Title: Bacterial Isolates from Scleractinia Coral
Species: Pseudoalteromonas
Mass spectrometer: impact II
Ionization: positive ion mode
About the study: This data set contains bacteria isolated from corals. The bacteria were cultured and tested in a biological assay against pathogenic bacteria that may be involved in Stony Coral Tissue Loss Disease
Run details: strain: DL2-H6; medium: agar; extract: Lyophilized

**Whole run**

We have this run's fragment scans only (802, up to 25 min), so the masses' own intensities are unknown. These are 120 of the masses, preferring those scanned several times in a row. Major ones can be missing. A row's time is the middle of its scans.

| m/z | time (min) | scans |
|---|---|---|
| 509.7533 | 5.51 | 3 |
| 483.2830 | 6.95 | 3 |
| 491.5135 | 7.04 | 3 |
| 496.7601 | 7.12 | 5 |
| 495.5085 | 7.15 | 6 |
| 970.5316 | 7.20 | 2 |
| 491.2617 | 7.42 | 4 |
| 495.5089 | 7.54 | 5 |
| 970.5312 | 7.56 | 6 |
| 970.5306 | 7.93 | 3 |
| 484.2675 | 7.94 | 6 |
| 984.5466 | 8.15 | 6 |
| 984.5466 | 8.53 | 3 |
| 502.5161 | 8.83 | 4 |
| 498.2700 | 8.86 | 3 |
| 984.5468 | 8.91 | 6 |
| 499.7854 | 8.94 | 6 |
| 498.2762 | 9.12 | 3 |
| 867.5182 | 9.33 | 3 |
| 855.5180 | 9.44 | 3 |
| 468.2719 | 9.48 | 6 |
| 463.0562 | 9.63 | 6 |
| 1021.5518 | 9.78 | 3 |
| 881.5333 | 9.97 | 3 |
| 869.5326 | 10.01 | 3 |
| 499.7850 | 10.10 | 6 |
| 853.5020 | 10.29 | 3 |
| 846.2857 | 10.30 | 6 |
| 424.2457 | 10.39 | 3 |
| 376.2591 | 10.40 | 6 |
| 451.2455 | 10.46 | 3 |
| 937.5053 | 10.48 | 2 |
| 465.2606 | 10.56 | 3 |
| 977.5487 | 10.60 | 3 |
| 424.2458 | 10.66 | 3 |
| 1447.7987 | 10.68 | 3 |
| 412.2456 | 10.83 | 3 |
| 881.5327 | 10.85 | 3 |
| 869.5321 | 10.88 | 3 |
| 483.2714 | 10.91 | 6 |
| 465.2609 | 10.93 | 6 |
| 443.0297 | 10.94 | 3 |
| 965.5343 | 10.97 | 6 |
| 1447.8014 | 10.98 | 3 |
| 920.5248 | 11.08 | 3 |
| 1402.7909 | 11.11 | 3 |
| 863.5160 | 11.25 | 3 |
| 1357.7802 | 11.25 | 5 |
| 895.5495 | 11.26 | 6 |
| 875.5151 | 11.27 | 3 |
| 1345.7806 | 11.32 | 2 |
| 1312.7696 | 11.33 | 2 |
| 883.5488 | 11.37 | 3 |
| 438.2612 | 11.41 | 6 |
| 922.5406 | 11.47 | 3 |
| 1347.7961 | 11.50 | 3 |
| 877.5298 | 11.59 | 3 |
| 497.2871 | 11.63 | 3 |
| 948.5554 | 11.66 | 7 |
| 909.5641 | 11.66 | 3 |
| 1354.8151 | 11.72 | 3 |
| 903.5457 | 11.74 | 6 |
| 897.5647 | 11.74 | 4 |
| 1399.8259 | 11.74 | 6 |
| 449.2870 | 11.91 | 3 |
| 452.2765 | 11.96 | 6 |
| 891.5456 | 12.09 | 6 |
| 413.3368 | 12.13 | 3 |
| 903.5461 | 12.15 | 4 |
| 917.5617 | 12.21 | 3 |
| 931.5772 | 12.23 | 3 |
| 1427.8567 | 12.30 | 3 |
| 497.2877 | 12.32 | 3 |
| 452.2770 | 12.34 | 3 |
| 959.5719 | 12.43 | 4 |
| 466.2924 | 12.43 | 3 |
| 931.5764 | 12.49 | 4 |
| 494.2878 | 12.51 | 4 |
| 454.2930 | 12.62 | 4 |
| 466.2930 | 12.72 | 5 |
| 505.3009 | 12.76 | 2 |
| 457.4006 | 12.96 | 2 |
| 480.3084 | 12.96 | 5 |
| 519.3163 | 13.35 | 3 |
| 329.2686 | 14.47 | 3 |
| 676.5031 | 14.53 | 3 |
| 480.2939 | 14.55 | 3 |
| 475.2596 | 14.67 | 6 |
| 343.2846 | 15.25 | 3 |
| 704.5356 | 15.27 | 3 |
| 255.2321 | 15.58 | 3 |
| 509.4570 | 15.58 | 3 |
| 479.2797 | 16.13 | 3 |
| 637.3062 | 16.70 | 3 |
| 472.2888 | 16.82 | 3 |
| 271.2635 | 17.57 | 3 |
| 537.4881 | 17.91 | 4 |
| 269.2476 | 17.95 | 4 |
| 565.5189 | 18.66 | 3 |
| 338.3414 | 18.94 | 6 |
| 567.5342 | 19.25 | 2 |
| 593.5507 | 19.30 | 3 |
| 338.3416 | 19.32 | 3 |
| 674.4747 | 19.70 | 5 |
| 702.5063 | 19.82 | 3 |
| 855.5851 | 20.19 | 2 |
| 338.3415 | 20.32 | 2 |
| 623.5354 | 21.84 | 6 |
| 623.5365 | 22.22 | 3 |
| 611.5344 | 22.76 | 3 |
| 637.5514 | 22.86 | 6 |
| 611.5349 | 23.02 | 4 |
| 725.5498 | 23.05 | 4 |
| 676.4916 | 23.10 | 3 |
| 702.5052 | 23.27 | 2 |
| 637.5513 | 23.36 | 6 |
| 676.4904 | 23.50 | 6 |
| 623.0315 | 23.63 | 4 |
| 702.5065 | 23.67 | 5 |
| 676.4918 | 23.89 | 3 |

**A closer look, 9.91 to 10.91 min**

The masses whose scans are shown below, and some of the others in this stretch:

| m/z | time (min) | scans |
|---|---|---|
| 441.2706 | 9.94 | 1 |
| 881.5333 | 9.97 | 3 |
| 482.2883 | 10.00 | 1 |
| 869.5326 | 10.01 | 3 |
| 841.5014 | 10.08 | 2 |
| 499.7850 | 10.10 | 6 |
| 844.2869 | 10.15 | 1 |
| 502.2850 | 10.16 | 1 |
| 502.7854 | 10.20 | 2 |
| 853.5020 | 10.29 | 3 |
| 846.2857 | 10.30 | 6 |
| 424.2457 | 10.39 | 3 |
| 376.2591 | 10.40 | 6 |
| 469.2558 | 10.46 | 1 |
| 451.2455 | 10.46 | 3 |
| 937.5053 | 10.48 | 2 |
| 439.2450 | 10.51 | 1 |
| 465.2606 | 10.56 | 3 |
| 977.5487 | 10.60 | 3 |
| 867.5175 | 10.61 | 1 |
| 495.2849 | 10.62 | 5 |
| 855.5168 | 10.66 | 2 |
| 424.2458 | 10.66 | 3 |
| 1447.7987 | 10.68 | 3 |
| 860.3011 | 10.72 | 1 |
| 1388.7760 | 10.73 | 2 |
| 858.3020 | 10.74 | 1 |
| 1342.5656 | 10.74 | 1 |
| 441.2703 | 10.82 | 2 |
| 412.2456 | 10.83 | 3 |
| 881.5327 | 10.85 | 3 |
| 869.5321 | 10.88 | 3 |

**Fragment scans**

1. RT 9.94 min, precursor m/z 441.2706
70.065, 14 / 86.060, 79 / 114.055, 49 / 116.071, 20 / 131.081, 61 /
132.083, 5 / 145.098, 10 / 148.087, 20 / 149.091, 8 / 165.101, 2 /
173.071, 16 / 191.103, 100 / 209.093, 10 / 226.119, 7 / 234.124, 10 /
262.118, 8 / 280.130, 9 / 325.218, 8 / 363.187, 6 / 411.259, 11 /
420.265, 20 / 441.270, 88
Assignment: Neutral losses: CH2O to 411.259. Small ions: 116.071 C5H10NO2+, 114.055 C5H8NO2+, 86.060 C4H8NO+, 70.065 C4H8N+. Tentative formulas, best first: C21H37N4O6+, score 0.09.

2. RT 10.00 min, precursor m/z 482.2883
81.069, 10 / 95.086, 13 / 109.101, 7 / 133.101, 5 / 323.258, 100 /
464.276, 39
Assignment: Tentatively the lipid LPE 17:1;O (C22H44NO8P, [M+H]+). Estimated probability 0.71.
Peak assignments:
- 464.276: C22H43NO7P+
- 323.258: C20H35O3+
- 133.101: C10H13+
- 109.101: C8H13+
- 95.086: C7H11+
- 81.069: C6H9+

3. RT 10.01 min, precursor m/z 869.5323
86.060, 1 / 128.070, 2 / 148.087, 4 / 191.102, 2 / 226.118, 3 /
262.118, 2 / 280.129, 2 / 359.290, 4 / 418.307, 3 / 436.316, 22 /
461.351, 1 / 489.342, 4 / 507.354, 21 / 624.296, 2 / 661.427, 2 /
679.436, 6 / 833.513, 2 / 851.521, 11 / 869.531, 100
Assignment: Neutral losses: H2O to 851.521. Small ions: 86.060 C4H8NO+.

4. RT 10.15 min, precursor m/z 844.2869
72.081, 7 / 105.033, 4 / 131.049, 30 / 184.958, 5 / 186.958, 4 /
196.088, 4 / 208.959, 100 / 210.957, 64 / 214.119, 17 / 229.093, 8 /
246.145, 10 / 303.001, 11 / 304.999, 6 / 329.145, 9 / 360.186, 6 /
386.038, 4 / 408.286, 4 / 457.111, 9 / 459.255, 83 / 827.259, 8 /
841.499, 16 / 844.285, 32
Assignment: Tentatively Philipimycin, CCC(C)C1NC(=O)C(CC(N)=O)NC(=O)C(CC(N)=O)NC(=O)C(C(C)C)NC(=O)C(NC(=O)C=CC=CC=CC=Cc2ccc(O)c(Br)c2)C(C)OC1=O or a related isomer (C38H50BrN7O10, [M+H]+). Estimated probability 0.51.
Candidates for C38H50BrN7O10 [M+H]+, with the chance of each:
- Philipimycin, CCC(C)C1NC(=O)C(CC(N)=O)NC(=O)C(CC(N)=O)NC(=O)C(C(C)C)NC(=O)C(NC(=O)C=CC=CC=CC=Cc2ccc(O)c(Br)c2)C(C)OC1=O, p=0.14
- Bromoalterochromide A', CC(C)CC1NC(=O)C(CC(N)=O)NC(=O)C(CC(N)=O)NC(=O)C(C(C)C)NC(=O)C(NC(=O)C=CC=CC=CC=Cc2ccc(O)c(Br)c2)C(C)OC1=O, p=0.11
- not listed, p=0.75
Peak assignments:
- 844.285: C38H51BrN7O10+ precursor
- 827.259: C38H48BrN6O10+
- 214.119: C9H16N3O3+
- 208.959: C9H6BrO+
- 131.049: C9H7O+
- 105.033: C7H5O+
- 72.081: C4H10N+

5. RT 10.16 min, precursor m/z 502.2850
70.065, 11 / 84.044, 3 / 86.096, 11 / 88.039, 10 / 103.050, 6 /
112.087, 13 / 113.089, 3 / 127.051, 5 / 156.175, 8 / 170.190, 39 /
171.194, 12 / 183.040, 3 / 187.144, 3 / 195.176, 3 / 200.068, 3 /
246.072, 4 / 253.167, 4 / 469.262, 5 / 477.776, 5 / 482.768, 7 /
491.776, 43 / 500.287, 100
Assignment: Small ions: 170.190 C11H24N+, 156.175 C10H22N+, 88.039 C3H6NO2+, 86.096 C5H12N+, 70.065 C4H8N+.

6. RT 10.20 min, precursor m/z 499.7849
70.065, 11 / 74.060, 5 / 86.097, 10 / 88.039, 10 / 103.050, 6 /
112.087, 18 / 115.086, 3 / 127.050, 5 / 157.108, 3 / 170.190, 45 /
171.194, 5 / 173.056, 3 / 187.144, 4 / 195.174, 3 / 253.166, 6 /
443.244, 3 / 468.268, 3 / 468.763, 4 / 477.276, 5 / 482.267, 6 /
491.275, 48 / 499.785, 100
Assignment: Small ions: 170.190 C11H24N+, 157.108 C6H13N4O+, 115.086 C5H11N2O+, 88.039 C3H6NO2+, 86.097 C5H12N+, 74.060 C3H8NO+, 70.065 C4H8N+.

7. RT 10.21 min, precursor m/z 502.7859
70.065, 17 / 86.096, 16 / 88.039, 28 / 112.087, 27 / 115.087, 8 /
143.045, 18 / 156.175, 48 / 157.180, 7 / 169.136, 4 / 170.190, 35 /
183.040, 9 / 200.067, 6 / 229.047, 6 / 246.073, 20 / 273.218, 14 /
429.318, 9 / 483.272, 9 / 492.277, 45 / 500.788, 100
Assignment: Small ions: 170.190 C11H24N+, 156.175 C10H22N+, 143.045 C5H7N2O3+, 115.087 C5H11N2O+, 88.039 C3H6NO2+, 86.096 C5H12N+, 70.065 C4H8N+.

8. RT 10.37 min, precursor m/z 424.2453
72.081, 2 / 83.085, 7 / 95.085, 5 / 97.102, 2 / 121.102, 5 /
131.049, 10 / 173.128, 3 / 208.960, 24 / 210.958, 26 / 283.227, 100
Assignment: Fragments are those of a lysophosphatidylethanolamine. Mass fits LPE 14:1, C19H38NO7P, as [M+H]+.
Peak assignments:
- 283.227: C17H31O3+
- 131.049: C9H7O+
- 121.102: C9H13+
- 95.085: C7H11+
- 83.085: C6H11+

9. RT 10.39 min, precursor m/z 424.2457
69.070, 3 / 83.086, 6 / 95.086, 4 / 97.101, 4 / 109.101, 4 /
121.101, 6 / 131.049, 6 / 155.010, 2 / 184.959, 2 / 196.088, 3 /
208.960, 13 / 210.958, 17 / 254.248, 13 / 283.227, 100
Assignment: [M+H]+ of LPE 14:1, C19H38NO7P (rule-based lipid annotation).
Peak assignments:
- 283.227: C17H31O3+
- 254.248: C16H32NO+
- 131.049: C9H7O+
- 121.101: C9H13+
- 109.101: C8H13+
- 95.086: C7H11+
- 83.086: C6H11+

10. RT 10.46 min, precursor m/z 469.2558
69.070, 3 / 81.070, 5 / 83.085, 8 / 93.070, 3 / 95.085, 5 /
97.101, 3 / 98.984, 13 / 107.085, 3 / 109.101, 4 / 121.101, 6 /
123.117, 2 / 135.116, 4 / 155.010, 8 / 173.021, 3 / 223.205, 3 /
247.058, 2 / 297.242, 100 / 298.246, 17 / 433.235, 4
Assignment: Composition C21H42O9P+; not identified further. Estimated probability 1.00. Likely class: Glycerophospholipids.
Peak assignments:
- 433.235: C21H38O7P+
- 297.242: C18H33O3+
- 155.010: C3H8O5P+
- 121.101: C9H13+
- 98.984: H4O4P+
- 95.085: C7H11+
- 83.085: C6H11+
- 81.070: C6H9+

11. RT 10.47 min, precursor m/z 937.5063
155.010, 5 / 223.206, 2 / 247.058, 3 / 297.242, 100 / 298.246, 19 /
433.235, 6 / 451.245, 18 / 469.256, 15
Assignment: Composition C42H83O18P2+; not identified further. Estimated probability 0.92. Likely class: Glycerophospholipids.
Peak assignments:
- 297.242: C18H33O3+
- 155.010: C3H8O5P+

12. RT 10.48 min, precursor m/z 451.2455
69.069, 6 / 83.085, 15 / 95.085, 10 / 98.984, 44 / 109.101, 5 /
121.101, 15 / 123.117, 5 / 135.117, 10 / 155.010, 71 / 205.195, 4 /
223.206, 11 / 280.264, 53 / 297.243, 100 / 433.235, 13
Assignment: Likely the lipid LPG 15:1 (C21H41O9P, [M+H-H2O]+). Estimated probability 0.78.
Peak assignments:
- 433.235: C21H38O7P+
- 297.243: C18H33O3+
- 223.206: C15H27O+
- 205.195: C15H25+
- 155.010: C3H8O5P+
- 135.117: C10H15+
- 123.117: C9H15+
- 121.101: C9H13+
- 109.101: C8H13+
- 98.984: H4O4P+
- 95.085: C7H11+
- 83.085: C6H11+
- 69.069: C5H9+

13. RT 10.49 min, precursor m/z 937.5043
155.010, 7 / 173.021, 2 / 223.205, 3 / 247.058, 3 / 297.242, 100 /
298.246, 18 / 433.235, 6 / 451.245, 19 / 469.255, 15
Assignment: Composition C42H83O18P2+; not identified further. Estimated probability 0.92. Likely class: Glycerophospholipids.
Peak assignments:
- 297.242: C18H33O3+
- 155.010: C3H8O5P+

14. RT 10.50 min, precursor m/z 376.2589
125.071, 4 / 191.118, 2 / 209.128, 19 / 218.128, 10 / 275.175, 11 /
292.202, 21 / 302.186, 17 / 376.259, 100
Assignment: [M+H]+ of C21H33N3O3; best candidate, uncertain: CC(C)(C)C(=O)Nc1cc(NC(=O)C(C)(C)C)cc(NC(=O)C(C)(C)C)c1. Estimated probability 0.69. Likely class: Benzene and substituted derivatives.
Candidates for C21H33N3O3 [M+H]+, with the chance of each:
- CC(C)(C)C(=O)Nc1cc(NC(=O)C(C)(C)C)cc(NC(=O)C(C)(C)C)c1, p=0.69
- not listed, p=0.31
Peak assignments:
- 376.259: C21H34N3O3+ precursor
- 302.186: C17H24N3O2+
- 292.202: C16H26N3O2+
- 275.175: C16H23N2O2+
- 218.128: C12H16N3O+
- 209.128: C11H17N2O2+
- 191.118: C11H15N2O+
- 125.071: C6H9N2O+

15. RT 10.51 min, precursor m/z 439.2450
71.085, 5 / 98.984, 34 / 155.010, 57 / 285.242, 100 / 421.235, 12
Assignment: Tentative composition C20H40O8P+. Estimated probability 0.85. Likely class: Glycerophospholipids.
Peak assignments:
- 421.235: C20H38O7P+
- 285.242: C17H33O3+
- 155.010: C3H8O5P+
- 98.984: H4O4P+
- 71.085: C5H11+

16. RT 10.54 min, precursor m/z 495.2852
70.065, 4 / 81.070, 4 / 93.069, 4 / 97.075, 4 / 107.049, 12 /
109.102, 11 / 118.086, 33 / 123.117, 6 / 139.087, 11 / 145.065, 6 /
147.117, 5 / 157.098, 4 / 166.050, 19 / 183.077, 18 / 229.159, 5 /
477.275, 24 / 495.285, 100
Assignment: Ion C29H39N2O5+, likely [M+H]+ of C29H38N2O5; structure open. Estimated probability 0.92. Likely class: Prenol lipids.
Candidates for C29H38N2O5 [M+H]+, with the chance of each:
- Ikarugamycin epoxide, CCC1C(C)CC2C3CC4C=CC(O)=C5C(=O)NC(CCCNC(=O)C=CCC4C3C3OC3C12)C5=O, p=0.38
- Xanthobaccin C, CCC1CC2CC3C4CC=CC(=O)NCCCC5NC(=O)C(=C5O)C(=O)C=CC4CC(=O)C3C2C1C, p=0.11
- not listed, p=0.51
Peak assignments:
- 495.285: C29H39N2O5+ precursor
- 477.275: C29H37N2O4+
- 229.159: C16H21O+
- 183.077: C8H11N2O3+
- 166.050: C8H8NO3+
- 157.098: C7H13N2O2+
- 147.117: C11H15+
- 145.065: C10H9O+
- 139.087: C7H11N2O+
- 123.117: C9H15+
- 118.086: C5H12NO2+
- 109.102: C8H13+
- 107.049: C7H7O+
- 97.075: C5H9N2+
- 93.069: C7H9+
- 81.070: C6H9+
- 70.065: C4H8N+

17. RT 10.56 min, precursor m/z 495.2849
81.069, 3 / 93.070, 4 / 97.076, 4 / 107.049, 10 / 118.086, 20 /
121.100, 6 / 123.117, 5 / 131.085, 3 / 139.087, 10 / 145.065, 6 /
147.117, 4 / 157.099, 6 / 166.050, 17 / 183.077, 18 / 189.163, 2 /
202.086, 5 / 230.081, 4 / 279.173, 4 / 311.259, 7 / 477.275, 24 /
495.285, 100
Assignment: Ion C29H39N2O5+, likely [M+H]+ of C29H38N2O5; structure open. Estimated probability 0.92. Likely class: Prenol lipids.
Candidates for C29H38N2O5 [M+H]+, with the chance of each:
- Ikarugamycin epoxide, CCC1C(C)CC2C3CC4C=CC(O)=C5C(=O)NC(CCCNC(=O)C=CCC4C3C3OC3C12)C5=O, p=0.38
- Xanthobaccin C, CCC1CC2CC3C4CC=CC(=O)NCCCC5NC(=O)C(=C5O)C(=O)C=CC4CC(=O)C3C2C1C, p=0.11
- not listed, p=0.51
Peak assignments:
- 495.285: C29H39N2O5+ precursor
- 477.275: C29H37N2O4+
- 279.173: C20H23O+
- 230.081: C13H12NO3+
- 202.086: C12H12NO2+
- 189.163: C14H21+
- 183.077: C8H11N2O3+
- 166.050: C8H8NO3+
- 147.117: C11H15+
- 145.065: C10H9O+
- 139.087: C7H11N2O+
- 131.085: C10H11+
- 123.117: C9H15+
- 121.100: C9H13+
- 118.086: C5H12NO2+
- 107.049: C7H7O+
- 97.076: C5H9N2+
- 93.070: C7H9+
- 81.069: C6H9+

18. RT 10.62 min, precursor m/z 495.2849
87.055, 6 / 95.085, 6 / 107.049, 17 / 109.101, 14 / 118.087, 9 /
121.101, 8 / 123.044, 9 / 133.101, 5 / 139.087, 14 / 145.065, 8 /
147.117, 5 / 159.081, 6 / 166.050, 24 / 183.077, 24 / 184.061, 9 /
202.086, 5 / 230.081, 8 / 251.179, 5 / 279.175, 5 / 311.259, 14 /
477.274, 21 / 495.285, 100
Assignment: Ion C29H39N2O5+, likely [M+H]+ of C29H38N2O5; structure open. Estimated probability 0.89.
Candidates for C29H38N2O5 [M+H]+, with the chance of each:
- Ikarugamycin epoxide, CCC1C(C)CC2C3CC4C=CC(O)=C5C(=O)NC(CCCNC(=O)C=CCC4C3C3OC3C12)C5=O, p=0.38
- Xanthobaccin C, CCC1CC2CC3C4CC=CC(=O)NCCCC5NC(=O)C(=C5O)C(=O)C=CC4CC(=O)C3C2C1C, p=0.11
- not listed, p=0.51
Peak assignments:
- 495.285: C29H39N2O5+ precursor
- 477.274: C29H37N2O4+
- 279.175: C20H23O+
- 251.179: C19H23+
- 230.081: C13H12NO3+
- 202.086: C12H12NO2+
- 184.061: C8H10NO4+
- 183.077: C8H11N2O3+
- 166.050: C8H8NO3+
- 159.081: C11H11O+
- 147.117: C11H15+
- 145.065: C10H9O+
- 139.087: C7H11N2O+
- 133.101: C10H13+
- 123.044: C7H7O2+
- 121.101: C9H13+
- 118.087: C5H12NO2+
- 109.101: C8H13+
- 107.049: C7H7O+
- 95.085: C7H11+
- 87.055: C3H7N2O+

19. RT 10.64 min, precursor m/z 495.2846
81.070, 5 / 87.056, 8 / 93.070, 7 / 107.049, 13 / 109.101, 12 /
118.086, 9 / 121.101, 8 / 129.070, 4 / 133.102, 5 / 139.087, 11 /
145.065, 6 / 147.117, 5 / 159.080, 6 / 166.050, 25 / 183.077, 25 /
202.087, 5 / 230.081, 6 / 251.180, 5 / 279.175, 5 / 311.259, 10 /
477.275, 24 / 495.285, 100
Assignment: Ion C29H39N2O5+, likely [M+H]+ of C29H38N2O5; structure open. Estimated probability 0.90.
Candidates for C29H38N2O5 [M+H]+, with the chance of each:
- Ikarugamycin epoxide, CCC1C(C)CC2C3CC4C=CC(O)=C5C(=O)NC(CCCNC(=O)C=CCC4C3C3OC3C12)C5=O, p=0.38
- Xanthobaccin C, CCC1CC2CC3C4CC=CC(=O)NCCCC5NC(=O)C(=C5O)C(=O)C=CC4CC(=O)C3C2C1C, p=0.11
- not listed, p=0.51
Peak assignments:
- 495.285: C29H39N2O5+ precursor
- 477.275: C29H37N2O4+
- 279.175: C20H23O+
- 251.180: C19H23+
- 230.081: C13H12NO3+
- 202.087: C12H12NO2+
- 183.077: C8H11N2O3+
- 166.050: C8H8NO3+
- 159.080: C11H11O+
- 147.117: C11H15+
- 145.065: C10H9O+
- 139.087: C7H11N2O+
- 133.102: C10H13+
- 129.070: C10H9+
- 121.101: C9H13+
- 118.086: C5H12NO2+
- 109.101: C8H13+
- 107.049: C7H7O+
- 93.070: C7H9+
- 87.056: C3H7N2O+
- 81.070: C6H9+

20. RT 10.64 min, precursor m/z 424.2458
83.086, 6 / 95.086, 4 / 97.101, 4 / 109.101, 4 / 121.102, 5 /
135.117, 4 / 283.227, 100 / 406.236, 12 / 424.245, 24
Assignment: [M+H]+ of LPE 14:1, C19H38NO7P (rule-based lipid annotation).
Peak assignments:
- 424.245: C19H39NO7P+ precursor
- 406.236: C19H37NO6P+
- 283.227: C17H31O3+
- 135.117: C10H15+
- 121.102: C9H13+
- 95.086: C7H11+
- 83.086: C6H11+

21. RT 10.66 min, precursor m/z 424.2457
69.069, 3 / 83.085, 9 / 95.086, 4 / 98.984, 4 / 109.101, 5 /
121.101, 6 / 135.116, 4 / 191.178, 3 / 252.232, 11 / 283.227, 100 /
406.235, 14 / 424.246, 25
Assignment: [M+H]+ of LPE 14:1, C19H38NO7P (rule-based lipid annotation).
Peak assignments:
- 424.246: C19H39NO7P+ precursor
- 406.235: C19H37NO6P+
- 283.227: C17H31O3+
- 252.232: C16H30NO+
- 121.101: C9H13+
- 109.101: C8H13+
- 98.984: H4O4P+
- 95.086: C7H11+
- 83.085: C6H11+

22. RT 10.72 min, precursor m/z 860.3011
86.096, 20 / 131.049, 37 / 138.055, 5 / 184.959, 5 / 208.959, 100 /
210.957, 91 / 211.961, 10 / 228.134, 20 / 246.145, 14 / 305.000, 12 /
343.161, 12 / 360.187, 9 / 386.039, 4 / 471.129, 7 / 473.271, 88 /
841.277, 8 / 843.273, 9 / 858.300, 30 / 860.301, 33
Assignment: Tentative composition C39H53BrN7O10+. What was isolated is the M+2 isotope of that ion. Estimated probability 0.59.

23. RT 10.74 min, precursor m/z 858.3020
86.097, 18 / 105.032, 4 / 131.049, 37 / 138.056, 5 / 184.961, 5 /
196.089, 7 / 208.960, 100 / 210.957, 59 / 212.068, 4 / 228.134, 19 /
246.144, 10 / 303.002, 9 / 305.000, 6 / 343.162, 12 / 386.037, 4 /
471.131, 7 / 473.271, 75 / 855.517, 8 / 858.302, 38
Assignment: Ion C39H53BrN7O10+, likely [M+H]+ of C39H52BrN7O10; structure open. Estimated probability 0.80.
Candidates for C39H52BrN7O10 [M+H]+, with the chance of each:
- CCC(C)C1NC(=O)C(NC(=O)C=CC=CC=CC=Cc2ccc(O)c(Br)c2)C(C)OC(=O)C(CC(C)C)NC(=O)C(CC(N)=O)NC(=O)C(CC(N)=O)NC1=O (in silico), p=0.08
- CCC(C)C1NC(=O)C(NC(=O)C=CC=CC=CC=Cc2ccc(O)c(Br)c2)C(C)OC(=O)C(C(C)CC)NC(=O)C(CC(N)=O)NC(=O)C(CC(N)=O)NC1=O (in silico), p=0.06
- not listed, p=0.86
Peak assignments:
- 858.302: C39H53BrN7O10+ precursor
- 246.144: C10H20N3O4+
- 228.134: C10H18N3O3+
- 212.068: C9H6N7+
- 208.960: C9H6BrO+
- 184.961: C7H6BrO+
- 138.056: C7H8NO2+
- 131.049: C9H7O+
- 86.097: C5H12N+

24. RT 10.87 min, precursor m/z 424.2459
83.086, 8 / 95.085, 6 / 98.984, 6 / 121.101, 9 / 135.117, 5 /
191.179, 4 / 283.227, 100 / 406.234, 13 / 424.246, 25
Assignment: LPE 14:1, C19H38NO7P, [M+H]+; lysophosphatidylethanolamine by its class-specific fragments.
Peak assignments:
- 424.246: C19H39NO7P+ precursor
- 406.234: C19H37NO6P+
- 283.227: C17H31O3+
- 191.179: C14H23+
- 135.117: C10H15+
- 121.101: C9H13+
- 98.984: H4O4P+
- 95.085: C7H11+
- 83.086: C6H11+

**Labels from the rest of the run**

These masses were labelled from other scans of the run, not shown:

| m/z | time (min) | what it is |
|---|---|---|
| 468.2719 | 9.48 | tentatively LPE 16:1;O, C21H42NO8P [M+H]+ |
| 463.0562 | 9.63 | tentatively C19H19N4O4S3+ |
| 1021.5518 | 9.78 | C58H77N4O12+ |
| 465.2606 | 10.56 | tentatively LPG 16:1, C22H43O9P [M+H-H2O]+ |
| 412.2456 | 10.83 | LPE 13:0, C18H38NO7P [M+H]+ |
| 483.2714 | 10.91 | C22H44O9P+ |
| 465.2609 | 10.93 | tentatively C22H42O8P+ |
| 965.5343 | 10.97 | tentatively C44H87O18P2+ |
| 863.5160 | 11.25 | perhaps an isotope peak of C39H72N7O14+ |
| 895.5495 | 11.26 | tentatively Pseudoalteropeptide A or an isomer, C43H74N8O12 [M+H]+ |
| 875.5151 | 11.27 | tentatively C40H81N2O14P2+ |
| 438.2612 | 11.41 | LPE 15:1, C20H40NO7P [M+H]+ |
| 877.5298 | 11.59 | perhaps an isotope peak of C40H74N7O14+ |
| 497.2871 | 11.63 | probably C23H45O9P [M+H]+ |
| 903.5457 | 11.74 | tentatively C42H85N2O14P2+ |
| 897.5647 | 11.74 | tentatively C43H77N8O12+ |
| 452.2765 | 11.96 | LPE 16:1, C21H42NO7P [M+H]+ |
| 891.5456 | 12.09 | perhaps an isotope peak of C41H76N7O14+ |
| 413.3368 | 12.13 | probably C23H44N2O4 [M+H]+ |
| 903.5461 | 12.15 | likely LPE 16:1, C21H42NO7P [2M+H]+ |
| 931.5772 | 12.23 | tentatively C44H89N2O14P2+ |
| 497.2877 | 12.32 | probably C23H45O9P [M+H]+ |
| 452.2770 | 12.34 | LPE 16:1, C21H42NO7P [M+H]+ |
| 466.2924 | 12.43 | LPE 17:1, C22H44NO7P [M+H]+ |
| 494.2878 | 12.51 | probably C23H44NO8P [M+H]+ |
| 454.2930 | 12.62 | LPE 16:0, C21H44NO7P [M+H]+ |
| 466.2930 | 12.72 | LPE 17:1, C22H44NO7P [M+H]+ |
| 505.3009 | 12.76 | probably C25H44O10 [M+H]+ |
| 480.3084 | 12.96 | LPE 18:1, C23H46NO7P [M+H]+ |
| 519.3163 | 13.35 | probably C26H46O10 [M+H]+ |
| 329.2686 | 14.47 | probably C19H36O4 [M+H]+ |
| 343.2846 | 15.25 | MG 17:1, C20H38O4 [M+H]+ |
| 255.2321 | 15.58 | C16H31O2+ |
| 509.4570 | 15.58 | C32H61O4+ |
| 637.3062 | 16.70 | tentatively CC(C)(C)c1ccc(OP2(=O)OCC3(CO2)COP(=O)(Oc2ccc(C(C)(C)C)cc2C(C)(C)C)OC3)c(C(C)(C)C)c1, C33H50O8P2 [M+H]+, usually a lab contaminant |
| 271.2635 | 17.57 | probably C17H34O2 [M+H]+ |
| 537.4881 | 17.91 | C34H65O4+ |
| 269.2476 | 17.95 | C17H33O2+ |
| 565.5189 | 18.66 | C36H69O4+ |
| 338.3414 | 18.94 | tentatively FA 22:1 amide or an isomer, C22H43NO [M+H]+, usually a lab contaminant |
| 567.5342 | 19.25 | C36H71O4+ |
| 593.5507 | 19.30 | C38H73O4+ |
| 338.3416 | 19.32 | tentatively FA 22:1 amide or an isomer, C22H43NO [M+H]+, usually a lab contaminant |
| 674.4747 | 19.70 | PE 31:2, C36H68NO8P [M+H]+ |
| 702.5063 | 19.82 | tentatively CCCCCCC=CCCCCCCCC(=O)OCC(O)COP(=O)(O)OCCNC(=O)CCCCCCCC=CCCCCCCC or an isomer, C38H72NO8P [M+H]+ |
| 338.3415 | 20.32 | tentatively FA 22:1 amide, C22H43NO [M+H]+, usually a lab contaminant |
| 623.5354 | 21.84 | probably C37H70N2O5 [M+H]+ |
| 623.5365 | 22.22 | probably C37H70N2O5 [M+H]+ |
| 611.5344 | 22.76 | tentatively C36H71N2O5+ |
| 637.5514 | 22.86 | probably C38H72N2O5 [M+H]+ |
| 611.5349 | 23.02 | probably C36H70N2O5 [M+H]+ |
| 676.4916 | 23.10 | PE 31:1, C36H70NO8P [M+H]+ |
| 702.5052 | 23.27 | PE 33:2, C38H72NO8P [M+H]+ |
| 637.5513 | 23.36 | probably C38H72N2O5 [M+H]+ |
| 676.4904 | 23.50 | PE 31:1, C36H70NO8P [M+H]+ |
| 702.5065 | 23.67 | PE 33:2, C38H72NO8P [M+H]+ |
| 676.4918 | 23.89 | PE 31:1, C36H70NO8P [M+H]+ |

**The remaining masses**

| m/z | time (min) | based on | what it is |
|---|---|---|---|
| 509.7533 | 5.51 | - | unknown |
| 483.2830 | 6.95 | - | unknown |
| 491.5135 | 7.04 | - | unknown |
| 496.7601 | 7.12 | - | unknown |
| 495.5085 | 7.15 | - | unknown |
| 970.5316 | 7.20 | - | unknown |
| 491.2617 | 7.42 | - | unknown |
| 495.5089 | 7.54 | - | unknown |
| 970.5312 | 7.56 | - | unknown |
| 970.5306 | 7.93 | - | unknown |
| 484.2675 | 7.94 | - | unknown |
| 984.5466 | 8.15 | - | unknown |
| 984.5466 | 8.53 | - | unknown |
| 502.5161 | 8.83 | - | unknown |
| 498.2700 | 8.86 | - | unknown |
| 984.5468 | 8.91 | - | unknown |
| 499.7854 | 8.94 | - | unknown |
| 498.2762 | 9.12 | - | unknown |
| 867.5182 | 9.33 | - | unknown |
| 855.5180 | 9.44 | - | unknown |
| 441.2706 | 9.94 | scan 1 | unknown |
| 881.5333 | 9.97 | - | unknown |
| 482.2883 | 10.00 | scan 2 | tentatively LPE 17:1;O, C22H44NO8P [M+H]+ |
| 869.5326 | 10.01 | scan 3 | unknown |
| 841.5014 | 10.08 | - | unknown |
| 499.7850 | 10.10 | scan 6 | unknown |
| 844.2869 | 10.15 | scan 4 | tentatively Philipimycin or an isomer, C38H50BrN7O10 [M+H]+ |
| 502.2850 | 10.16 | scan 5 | unknown |
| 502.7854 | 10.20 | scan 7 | unknown |
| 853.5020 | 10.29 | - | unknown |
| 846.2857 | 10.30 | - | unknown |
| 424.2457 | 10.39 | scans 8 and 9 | LPE 14:1, C19H38NO7P [M+H]+ |
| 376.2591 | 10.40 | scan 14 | tentatively CC(C)(C)C(=O)Nc1cc(NC(=O)C(C)(C)C)cc(NC(=O)C(C)(C)C)c1, C21H33N3O3 [M+H]+, usually a lab contaminant |
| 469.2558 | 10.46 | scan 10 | C21H42O9P+ |
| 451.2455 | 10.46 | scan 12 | likely LPG 15:1, C21H41O9P [M+H-H2O]+ |
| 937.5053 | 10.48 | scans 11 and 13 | C42H83O18P2+ |
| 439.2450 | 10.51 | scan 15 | tentatively C20H40O8P+ |
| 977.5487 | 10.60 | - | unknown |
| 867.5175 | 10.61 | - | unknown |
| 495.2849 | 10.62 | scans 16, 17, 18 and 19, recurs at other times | probably C29H38N2O5 [M+H]+ (perhaps background, or a peak's tail) |
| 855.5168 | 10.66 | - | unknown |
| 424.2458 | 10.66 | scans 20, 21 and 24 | LPE 14:1, C19H38NO7P [M+H]+ |
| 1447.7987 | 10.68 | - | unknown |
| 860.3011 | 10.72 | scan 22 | perhaps an isotope peak of C39H53BrN7O10+ |
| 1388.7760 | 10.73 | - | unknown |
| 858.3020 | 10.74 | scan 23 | probably C39H52BrN7O10 [M+H]+ |
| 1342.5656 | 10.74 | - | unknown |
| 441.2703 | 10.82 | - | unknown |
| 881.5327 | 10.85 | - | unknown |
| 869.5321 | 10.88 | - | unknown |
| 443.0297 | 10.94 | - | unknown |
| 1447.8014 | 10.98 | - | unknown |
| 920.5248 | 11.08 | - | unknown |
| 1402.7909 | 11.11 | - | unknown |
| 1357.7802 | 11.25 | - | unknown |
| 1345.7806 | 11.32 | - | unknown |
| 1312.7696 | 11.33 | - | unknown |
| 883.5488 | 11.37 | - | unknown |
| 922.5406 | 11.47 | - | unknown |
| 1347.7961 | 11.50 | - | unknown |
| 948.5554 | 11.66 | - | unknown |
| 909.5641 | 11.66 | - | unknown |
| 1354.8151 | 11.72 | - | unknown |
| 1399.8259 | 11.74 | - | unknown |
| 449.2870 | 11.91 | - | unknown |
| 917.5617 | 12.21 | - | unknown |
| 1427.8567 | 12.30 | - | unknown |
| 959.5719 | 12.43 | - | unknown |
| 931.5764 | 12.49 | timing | probably [2M+H]+ of the molecule that gives 466.2924 (LPE 17:1) |
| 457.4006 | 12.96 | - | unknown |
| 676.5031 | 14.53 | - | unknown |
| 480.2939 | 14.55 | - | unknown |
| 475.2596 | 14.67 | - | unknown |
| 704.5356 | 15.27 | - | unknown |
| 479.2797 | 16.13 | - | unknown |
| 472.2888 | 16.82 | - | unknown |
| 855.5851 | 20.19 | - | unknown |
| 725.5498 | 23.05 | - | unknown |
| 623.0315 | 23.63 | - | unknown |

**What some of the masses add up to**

- At 12.43 min, 2 masses probably come from one molecule, LPE 17:1 (C22H44NO7P): 466.2924 [M+H]+ and 931.5764 [2M+H]+.